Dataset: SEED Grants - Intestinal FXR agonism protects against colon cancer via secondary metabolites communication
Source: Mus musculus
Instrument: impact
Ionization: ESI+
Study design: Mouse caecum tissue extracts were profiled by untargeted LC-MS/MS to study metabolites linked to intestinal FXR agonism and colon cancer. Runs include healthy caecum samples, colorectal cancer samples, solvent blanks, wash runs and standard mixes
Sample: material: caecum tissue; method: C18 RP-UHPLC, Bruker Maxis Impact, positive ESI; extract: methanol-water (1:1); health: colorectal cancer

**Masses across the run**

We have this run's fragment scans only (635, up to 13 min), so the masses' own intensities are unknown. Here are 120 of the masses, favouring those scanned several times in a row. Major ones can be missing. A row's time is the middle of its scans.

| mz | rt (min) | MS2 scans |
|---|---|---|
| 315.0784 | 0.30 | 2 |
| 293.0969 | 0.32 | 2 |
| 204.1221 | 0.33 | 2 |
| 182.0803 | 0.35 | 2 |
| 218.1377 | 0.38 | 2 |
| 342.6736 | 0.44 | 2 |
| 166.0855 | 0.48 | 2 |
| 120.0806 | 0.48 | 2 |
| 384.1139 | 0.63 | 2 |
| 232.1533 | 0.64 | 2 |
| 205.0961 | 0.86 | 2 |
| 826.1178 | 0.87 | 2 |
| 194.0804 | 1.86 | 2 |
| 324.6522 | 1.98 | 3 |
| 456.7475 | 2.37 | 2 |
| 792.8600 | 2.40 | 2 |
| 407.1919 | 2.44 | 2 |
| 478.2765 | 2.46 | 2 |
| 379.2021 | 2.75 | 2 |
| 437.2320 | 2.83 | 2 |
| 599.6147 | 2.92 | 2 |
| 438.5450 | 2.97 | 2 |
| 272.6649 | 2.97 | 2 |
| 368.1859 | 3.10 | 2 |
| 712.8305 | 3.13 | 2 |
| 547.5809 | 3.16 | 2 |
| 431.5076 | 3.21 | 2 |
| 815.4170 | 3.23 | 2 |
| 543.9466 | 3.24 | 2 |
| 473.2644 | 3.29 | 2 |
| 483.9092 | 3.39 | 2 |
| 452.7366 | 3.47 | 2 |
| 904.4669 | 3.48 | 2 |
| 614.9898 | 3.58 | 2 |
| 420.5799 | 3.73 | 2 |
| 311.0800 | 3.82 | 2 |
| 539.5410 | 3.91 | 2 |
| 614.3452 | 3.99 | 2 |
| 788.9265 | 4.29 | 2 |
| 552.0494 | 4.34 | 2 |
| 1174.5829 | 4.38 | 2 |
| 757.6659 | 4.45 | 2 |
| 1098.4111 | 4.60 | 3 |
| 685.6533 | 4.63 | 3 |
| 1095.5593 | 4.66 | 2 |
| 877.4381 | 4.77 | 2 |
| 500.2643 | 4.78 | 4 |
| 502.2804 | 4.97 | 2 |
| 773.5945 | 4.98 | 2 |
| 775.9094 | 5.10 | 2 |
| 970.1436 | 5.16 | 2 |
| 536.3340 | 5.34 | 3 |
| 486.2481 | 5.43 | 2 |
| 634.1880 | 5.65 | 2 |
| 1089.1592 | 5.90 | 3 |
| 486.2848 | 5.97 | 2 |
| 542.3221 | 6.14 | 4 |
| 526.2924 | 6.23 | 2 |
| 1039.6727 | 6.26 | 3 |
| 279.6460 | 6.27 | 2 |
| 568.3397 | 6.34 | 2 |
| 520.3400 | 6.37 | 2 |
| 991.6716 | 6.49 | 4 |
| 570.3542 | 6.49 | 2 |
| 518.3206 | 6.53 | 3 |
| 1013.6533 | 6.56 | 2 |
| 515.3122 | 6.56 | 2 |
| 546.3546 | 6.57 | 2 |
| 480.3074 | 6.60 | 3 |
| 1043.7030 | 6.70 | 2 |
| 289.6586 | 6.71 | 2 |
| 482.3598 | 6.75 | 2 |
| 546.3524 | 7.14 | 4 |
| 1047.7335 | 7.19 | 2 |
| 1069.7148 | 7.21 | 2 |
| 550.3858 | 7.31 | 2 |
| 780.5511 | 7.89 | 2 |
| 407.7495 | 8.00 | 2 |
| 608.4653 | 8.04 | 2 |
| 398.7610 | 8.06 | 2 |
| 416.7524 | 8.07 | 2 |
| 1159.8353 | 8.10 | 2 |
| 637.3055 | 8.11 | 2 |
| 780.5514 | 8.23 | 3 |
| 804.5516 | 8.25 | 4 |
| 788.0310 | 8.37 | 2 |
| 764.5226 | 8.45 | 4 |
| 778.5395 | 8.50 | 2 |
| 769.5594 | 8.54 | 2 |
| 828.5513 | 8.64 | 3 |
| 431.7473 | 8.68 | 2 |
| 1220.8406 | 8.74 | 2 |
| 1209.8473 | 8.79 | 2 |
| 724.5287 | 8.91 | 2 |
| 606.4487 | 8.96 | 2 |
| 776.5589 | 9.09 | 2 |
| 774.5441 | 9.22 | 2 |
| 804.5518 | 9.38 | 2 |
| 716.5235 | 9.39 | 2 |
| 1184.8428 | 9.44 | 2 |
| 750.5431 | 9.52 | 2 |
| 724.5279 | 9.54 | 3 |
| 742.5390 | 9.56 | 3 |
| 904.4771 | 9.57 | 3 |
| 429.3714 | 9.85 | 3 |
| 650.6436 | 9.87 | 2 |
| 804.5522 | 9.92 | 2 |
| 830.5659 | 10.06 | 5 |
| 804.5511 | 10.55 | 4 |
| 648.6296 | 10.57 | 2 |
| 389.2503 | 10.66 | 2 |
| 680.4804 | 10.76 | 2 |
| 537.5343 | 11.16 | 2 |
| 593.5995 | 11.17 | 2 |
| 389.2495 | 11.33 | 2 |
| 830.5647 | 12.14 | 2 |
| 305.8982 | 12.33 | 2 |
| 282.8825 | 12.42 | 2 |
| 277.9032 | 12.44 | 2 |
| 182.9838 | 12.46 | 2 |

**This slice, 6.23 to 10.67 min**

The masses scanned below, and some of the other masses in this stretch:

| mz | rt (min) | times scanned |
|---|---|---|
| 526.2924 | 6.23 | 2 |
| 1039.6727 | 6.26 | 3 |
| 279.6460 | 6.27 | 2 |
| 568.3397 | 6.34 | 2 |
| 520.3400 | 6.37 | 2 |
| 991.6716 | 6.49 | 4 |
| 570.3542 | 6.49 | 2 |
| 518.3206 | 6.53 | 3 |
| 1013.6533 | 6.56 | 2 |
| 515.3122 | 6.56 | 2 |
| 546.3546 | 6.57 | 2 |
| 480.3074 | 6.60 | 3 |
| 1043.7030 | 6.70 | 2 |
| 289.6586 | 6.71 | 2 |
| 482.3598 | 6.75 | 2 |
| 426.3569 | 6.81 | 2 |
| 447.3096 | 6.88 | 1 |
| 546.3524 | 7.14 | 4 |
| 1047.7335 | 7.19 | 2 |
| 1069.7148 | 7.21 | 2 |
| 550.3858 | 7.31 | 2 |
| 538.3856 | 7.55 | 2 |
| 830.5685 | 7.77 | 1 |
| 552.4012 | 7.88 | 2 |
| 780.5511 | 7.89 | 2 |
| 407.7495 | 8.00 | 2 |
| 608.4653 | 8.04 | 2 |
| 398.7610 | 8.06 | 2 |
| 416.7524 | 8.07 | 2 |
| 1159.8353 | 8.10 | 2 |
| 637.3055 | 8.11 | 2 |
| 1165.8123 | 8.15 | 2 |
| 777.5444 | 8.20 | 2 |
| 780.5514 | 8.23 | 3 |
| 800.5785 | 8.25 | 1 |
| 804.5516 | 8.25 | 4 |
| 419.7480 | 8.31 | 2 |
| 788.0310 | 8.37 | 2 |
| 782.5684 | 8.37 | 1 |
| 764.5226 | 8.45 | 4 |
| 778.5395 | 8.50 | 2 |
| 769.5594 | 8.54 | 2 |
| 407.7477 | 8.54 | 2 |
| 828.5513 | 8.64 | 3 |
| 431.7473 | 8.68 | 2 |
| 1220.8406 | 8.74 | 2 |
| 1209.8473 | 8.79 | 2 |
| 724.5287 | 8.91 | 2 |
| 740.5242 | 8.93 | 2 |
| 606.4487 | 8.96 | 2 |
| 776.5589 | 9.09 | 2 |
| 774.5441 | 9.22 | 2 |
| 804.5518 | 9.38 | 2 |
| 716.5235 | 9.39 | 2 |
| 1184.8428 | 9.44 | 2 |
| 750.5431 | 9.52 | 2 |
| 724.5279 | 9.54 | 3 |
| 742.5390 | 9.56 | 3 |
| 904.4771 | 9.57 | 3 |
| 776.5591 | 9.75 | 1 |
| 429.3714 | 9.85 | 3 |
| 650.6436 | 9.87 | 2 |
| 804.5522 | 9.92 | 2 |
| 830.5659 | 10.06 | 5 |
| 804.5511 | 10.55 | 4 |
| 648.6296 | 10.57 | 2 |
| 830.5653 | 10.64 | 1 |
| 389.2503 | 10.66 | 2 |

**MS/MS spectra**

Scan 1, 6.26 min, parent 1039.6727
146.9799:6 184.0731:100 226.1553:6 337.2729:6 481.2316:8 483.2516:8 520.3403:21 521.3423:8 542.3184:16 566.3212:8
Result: Likely the lipid LPC 18:2 (C26H50NO7P, [2M+H]+). Another ion of the same compound would help confirm this. (p = 0.70).
Peak assignments: 184.0731: C5H15NO4P+ | 226.1553: C9H25NO3P+ | 337.2729: C21H37O3+

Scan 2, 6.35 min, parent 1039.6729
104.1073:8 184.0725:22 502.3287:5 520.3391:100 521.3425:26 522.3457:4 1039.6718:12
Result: Ion formula probably C52H101N2O14P2+. Some main peaks are unassigned, so the spectrum may be mixed.

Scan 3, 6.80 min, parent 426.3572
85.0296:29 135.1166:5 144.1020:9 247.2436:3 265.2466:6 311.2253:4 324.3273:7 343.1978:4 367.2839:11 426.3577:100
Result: Level 3: CAR 18:1 | C25H47NO4 | [M+H]+.
Peak assignments: 135.1166: C10H15+ | 144.1020: C7H14NO2+ | 324.3273: C21H42NO+ | 367.2839: C22H39O4+ loss of C3H9N | 426.3577: precursor

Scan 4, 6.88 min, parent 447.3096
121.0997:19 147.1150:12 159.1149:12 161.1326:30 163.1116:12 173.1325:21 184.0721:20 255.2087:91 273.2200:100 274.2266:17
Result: Fragments with one fitting formula: 173.1325 C13H17+, 163.1116 C11H15O+, 161.1326 C12H17+.

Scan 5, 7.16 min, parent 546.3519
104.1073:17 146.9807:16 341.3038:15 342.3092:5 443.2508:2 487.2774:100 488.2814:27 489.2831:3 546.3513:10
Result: LPC 18:0, C26H54NO7P, [M+Na]+ (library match).
Peak assignments: 104.1073: C5H14NO+ | 146.9807: C2H5NaO4P+ | 341.3038: C21H41O3+ | 487.2774: C23H45NaO7P+ loss of C3H9N | 546.3513: precursor

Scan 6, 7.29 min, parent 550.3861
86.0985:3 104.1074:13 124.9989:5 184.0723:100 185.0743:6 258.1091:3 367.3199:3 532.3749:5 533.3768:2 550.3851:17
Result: Fragments are those of a lysophosphatidylcholine. Mass fits LPC 20:1, C28H56NO7P, as [M+H]+.
Peak assignments: 104.1074: C5H14NO+ | 124.9989: C2H6O4P+ | 184.0723: C5H15NO4P+ | 532.3749: C28H55NO6P+ loss of H2O | 550.3851: precursor

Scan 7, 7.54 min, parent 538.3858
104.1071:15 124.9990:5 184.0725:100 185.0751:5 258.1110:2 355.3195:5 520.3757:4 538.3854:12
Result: Lipid: LPC 19:0 (C27H56NO7P, [M+H]+).
Peak assignments: 104.1071: C5H14NO+ | 124.9990: C2H6O4P+ | 184.0725: C5H15NO4P+ | 355.3195: C22H43O3+ | 520.3757: C27H55NO6P+ loss of H2O | 538.3854: precursor

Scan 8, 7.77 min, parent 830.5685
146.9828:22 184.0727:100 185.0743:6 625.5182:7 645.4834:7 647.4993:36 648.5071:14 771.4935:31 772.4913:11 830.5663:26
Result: Composition C46H82NNaO8P+; not identified further. (p = 0.94).
Peak assignments: 771.4935: C43H73NaO8P+ loss of C3H9N | 772.4913: C42H72NNaO8P+ loss of C4H10 | 830.5663: precursor

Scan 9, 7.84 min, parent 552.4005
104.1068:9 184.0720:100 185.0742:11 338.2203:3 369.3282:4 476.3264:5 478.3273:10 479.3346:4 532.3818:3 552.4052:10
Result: LPC 20:0, C28H58NO7P, [M+H]+; lysophosphatidylcholine by its class-specific fragments.
Peak assignments: 104.1068: C5H14NO+ | 184.0720: C5H15NO4P+ | 478.3273: C24H49NO6P+ loss of C4H10O | 552.4052: precursor

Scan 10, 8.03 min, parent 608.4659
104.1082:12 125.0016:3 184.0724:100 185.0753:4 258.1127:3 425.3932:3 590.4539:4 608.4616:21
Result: Lipid: LPC 24:0 (C32H66NO7P, [M+H]+). Branching and the place of the chain on the backbone are not determined.
Peak assignments: 184.0724: C5H15NO4P+ | 590.4539: C32H65NO6P+ loss of H2O | 608.4616: precursor

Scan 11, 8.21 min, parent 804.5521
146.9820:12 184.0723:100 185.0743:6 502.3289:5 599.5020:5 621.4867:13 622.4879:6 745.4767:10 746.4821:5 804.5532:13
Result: [M+H]+ of PC 38:7, C46H78NO8P. (p = 0.94).
Peak assignments: 184.0723: C5H15NO4P+ | 502.3289: C26H49NO6P+ | 599.5020: C39H67O4+ | 745.4767: C43H70O8P+ loss of C3H9N | 804.5532: precursor

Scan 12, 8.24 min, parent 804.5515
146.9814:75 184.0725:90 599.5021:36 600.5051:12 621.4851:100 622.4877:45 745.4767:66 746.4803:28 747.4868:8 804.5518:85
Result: Ion C44H80NNaO8P+, likely [M+Na]+ of C44H80NO8P; structure open. (p = 0.83).
Peak assignments: 146.9814: C2H5NaO4P+ | 745.4767: C41H71NaO8P+ loss of C3H9N | 804.5518: precursor

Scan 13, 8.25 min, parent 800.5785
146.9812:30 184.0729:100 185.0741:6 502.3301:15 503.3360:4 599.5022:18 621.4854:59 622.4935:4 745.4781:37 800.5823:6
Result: A weak lead: PC 36:3;O, C44H82NO9P, [M+H]+. (p = 0.56).
Peak assignments: 184.0729: C5H15NO4P+ | 502.3301: C26H49NO6P+ | 599.5022: C39H67O4+ | 622.4935: C37H69NO4P+ | 800.5823: precursor

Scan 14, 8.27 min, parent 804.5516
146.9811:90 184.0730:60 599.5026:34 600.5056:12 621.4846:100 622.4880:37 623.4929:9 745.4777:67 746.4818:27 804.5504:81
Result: Composition C44H80NNaO8P+; not identified further. (p = 0.98). Class: Glycerophospholipids.
Peak assignments: 146.9811: C2H5NaO4P+ | 745.4777: C41H71NaO8P+ loss of C3H9N | 804.5504: precursor

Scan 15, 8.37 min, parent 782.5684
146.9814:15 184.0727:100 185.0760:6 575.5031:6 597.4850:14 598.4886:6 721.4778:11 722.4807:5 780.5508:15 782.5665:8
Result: Ion formula probably C44H81NO8P+. (p = 0.70). Class: Glycerophospholipids.
Peak assignments: 184.0727: C5H15NO4P+ | 575.5031: C37H67O4+ | 782.5665: precursor

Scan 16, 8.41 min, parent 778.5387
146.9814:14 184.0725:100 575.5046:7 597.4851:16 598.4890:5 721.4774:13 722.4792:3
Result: Ion C44H77NO8P+, likely [M+H]+ of C44H76NO8P; structure open. (p = 0.90).
Peak assignments: 184.0725: C5H15NO4P+ | 721.4774: C41H70O8P+ loss of C3H7N

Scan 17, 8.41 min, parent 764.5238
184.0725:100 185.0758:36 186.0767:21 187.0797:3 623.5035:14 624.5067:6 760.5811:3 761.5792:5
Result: Composition C43H75NO8P+; not identified further. (p = 0.99). Class: Glycerophospholipids.
Peak assignments: 184.0725: C5H15NO4P+ | 623.5035: C41H67O4+

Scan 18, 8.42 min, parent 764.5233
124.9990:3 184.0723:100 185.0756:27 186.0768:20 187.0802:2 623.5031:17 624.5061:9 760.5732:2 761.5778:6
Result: Composition C43H75NO8P+; not identified further. (p = 0.99).
Peak assignments: 184.0723: C5H15NO4P+ | 623.5031: C41H67O4+

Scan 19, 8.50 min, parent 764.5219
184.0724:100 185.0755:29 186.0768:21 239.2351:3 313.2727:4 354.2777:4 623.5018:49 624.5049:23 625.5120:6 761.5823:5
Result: Composition C43H75NO8P+; not identified further. (p = 0.99). Class: Glycerophospholipids.
Peak assignments: 184.0724: C5H15NO4P+ | 313.2727: C19H37O3+ | 623.5018: C41H67O4+

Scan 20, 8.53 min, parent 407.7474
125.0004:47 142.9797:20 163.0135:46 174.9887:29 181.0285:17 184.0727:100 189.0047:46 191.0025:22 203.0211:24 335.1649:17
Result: Not annotated.

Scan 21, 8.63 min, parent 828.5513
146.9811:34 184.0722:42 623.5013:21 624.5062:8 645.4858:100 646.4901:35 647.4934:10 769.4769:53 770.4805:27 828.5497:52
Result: Composition C46H80NNaO8P+; not identified further. (p = 0.98). Class: Glycerophospholipids.
Peak assignments: 146.9811: C2H5NaO4P+ | 769.4769: C43H71NaO8P+ loss of C3H9N | 770.4805: C43H72NaO8P+• | 828.5497: precursor

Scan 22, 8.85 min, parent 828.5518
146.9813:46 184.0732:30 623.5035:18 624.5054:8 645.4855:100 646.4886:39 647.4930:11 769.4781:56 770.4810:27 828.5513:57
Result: Composition C46H80NNaO8P+; not identified further. (p = 0.98).
Peak assignments: 146.9813: C2H5NaO4P+ | 769.4781: C43H71NaO8P+ loss of C3H9N | 828.5513: precursor

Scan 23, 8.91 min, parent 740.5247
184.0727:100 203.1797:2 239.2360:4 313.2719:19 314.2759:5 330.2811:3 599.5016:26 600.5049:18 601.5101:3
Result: Composition C41H75NO8P+; not identified further. (p = 1.00). Class: Glycerophospholipids.
Peak assignments: 184.0727: C5H15NO4P+ | 313.2719: C19H37O3+ | 599.5016: C39H67O4+

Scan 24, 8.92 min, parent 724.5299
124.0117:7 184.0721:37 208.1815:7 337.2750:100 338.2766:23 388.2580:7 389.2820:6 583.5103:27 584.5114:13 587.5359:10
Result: Composition C41H75NO7P+; not identified further. (p = 0.98). Class: Glycerophospholipids.
Peak assignments: 184.0721: C5H15NO4P+ | 388.2580: C20H39NO4P+ | 583.5103: C39H67O3+ | 587.5359: C39H71O3+

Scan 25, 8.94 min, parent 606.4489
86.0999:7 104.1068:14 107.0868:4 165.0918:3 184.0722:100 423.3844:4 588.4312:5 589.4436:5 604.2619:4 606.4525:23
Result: lysophosphatidylcholine; LPC 24:1; C32H64NO7P; [M+H]+. The chain is known only by its carbons and double bonds.
Peak assignments: 104.1068: C5H14NO+ | 184.0722: C5H15NO4P+ | 606.4525: precursor

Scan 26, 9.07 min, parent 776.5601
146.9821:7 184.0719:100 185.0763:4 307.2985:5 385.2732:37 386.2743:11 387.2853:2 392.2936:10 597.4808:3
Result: Composition C45H79NO7P+; not identified further. (p = 1.00). Class: Glycerophospholipids.
Peak assignments: 184.0719: C5H15NO4P+ | 307.2985: C21H39O+ | 385.2732: C25H37O3+

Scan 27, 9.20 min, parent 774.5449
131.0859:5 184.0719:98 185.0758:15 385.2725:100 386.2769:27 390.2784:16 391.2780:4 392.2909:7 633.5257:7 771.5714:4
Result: Composition C45H77NO7P+; not identified further. (p = 1.00). Class: Glycerophospholipids.
Peak assignments: 131.0859: C10H11+ | 184.0719: C5H15NO4P+ | 392.2909: C20H43NO4P+ | 633.5257: C43H69O3+

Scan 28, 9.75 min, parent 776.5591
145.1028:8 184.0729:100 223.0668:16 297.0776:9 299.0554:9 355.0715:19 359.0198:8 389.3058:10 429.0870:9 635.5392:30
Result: Ion formula probably C45H79NO7P+. (p = 0.76).
Peak assignments: 184.0729: C5H15NO4P+ | 389.3058: C25H41O3+ | 635.5392: C43H71O3+

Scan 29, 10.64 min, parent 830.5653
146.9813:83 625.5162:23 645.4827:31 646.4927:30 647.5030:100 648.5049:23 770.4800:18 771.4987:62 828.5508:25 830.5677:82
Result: Likely the lipid PC 38:5 (C46H82NO8P, [M+Na]+). (p = 0.89).
Peak assignments: 146.9813: C2H5NaO4P+ | 830.5677: precursor

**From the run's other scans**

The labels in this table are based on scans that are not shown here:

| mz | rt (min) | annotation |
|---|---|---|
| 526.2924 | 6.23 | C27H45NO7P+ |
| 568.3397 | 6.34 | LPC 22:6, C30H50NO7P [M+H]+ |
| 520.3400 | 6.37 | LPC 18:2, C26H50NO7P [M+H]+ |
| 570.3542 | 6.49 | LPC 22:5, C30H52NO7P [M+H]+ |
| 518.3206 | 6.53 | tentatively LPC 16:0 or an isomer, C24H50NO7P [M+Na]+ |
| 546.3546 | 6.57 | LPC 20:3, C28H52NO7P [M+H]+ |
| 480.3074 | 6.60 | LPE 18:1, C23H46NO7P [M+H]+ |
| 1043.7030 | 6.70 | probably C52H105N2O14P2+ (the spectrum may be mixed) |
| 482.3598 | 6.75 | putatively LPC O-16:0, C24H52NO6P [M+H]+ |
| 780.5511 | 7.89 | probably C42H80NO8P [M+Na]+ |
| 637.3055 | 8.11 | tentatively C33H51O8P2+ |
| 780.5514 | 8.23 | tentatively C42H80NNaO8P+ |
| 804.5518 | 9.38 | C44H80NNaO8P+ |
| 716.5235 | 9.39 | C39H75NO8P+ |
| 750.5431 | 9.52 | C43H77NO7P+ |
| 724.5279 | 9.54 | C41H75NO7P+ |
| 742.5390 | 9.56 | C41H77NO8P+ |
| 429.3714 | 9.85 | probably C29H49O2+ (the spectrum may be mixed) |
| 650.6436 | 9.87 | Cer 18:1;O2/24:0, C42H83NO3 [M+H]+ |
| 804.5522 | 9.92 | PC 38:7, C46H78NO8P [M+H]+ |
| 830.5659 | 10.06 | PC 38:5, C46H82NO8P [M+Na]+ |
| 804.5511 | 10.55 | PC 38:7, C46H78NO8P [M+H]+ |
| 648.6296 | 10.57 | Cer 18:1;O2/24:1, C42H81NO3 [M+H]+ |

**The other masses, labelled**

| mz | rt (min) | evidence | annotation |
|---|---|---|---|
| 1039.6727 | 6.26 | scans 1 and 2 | likely LPC 18:2, C26H50NO7P [2M+H]+ |
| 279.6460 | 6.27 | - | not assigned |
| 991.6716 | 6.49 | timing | probably [2M+H]+ of the molecule that gives 518.3206 (tentatively LPC 16:0 or an isomer) |
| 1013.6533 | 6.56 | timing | probably [2M+Na]+ of the molecule that gives 518.3206 (tentatively LPC 16:0 or an isomer) |
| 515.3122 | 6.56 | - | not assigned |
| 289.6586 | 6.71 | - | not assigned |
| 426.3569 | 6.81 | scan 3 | CAR 18:1, C25H47NO4 [M+H]+ |
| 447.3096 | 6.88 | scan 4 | not assigned |
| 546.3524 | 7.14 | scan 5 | putatively LPC 18:0, C26H54NO7P [M+Na]+ |
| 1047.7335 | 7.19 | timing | probably [2M+H]+ of the molecule that gives 546.3524 (putatively LPC 18:0) |
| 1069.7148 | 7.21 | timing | probably [2M+Na]+ of the molecule that gives 546.3524 (putatively LPC 18:0) |
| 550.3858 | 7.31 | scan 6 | LPC 20:1, C28H56NO7P [M+H]+ |
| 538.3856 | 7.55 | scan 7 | LPC 19:0, C27H56NO7P [M+H]+ |
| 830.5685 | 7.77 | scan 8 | C46H82NNaO8P+ |
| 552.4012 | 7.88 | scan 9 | LPC 20:0, C28H58NO7P [M+H]+ |
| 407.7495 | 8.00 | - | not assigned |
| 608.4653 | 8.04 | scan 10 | LPC 24:0, C32H66NO7P [M+H]+ |
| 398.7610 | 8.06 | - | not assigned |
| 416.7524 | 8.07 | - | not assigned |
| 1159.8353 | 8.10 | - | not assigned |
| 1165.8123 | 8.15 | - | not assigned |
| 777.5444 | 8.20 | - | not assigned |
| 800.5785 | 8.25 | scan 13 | tentatively PC 36:3;O, C44H82NO9P [M+H]+ |
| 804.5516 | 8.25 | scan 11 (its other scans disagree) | PC 38:7, C46H78NO8P [M+H]+ |
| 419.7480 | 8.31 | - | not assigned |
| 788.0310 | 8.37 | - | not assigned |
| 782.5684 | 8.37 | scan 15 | tentatively C44H81NO8P+ |
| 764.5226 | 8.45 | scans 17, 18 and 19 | C43H75NO8P+ |
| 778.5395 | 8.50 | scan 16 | probably C44H76NO8P [M+H]+ |
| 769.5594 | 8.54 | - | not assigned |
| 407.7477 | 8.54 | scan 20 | not assigned |
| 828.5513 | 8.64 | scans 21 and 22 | C46H80NNaO8P+ |
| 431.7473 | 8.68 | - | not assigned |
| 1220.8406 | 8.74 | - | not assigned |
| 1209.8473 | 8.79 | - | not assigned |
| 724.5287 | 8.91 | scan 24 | C41H75NO7P+ |
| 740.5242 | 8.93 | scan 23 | C41H75NO8P+ |
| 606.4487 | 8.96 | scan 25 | LPC 24:1, C32H64NO7P [M+H]+ |
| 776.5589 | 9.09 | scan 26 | C45H79NO7P+ |
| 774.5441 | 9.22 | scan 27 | C45H77NO7P+ |
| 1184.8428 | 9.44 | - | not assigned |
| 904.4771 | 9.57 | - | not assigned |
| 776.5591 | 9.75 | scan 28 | tentatively C45H79NO7P+ |
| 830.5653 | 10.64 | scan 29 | likely PC 38:5, C46H82NO8P [M+Na]+ |
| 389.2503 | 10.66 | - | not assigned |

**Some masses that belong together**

- At 6.53 min, 3 masses probably come from one molecule, tentatively LPC 16:0 or an isomer (C24H50NO7P): 518.3206 [M+Na]+, 991.6716 [2M+H]+ and 1013.6533 [2M+Na]+.
- At 7.14 min, 3 masses probably come from one molecule, putatively LPC 18:0 (C26H54NO7P): 546.3524 [M+Na]+, 1047.7335 [2M+H]+ and 1069.7148 [2M+Na]+.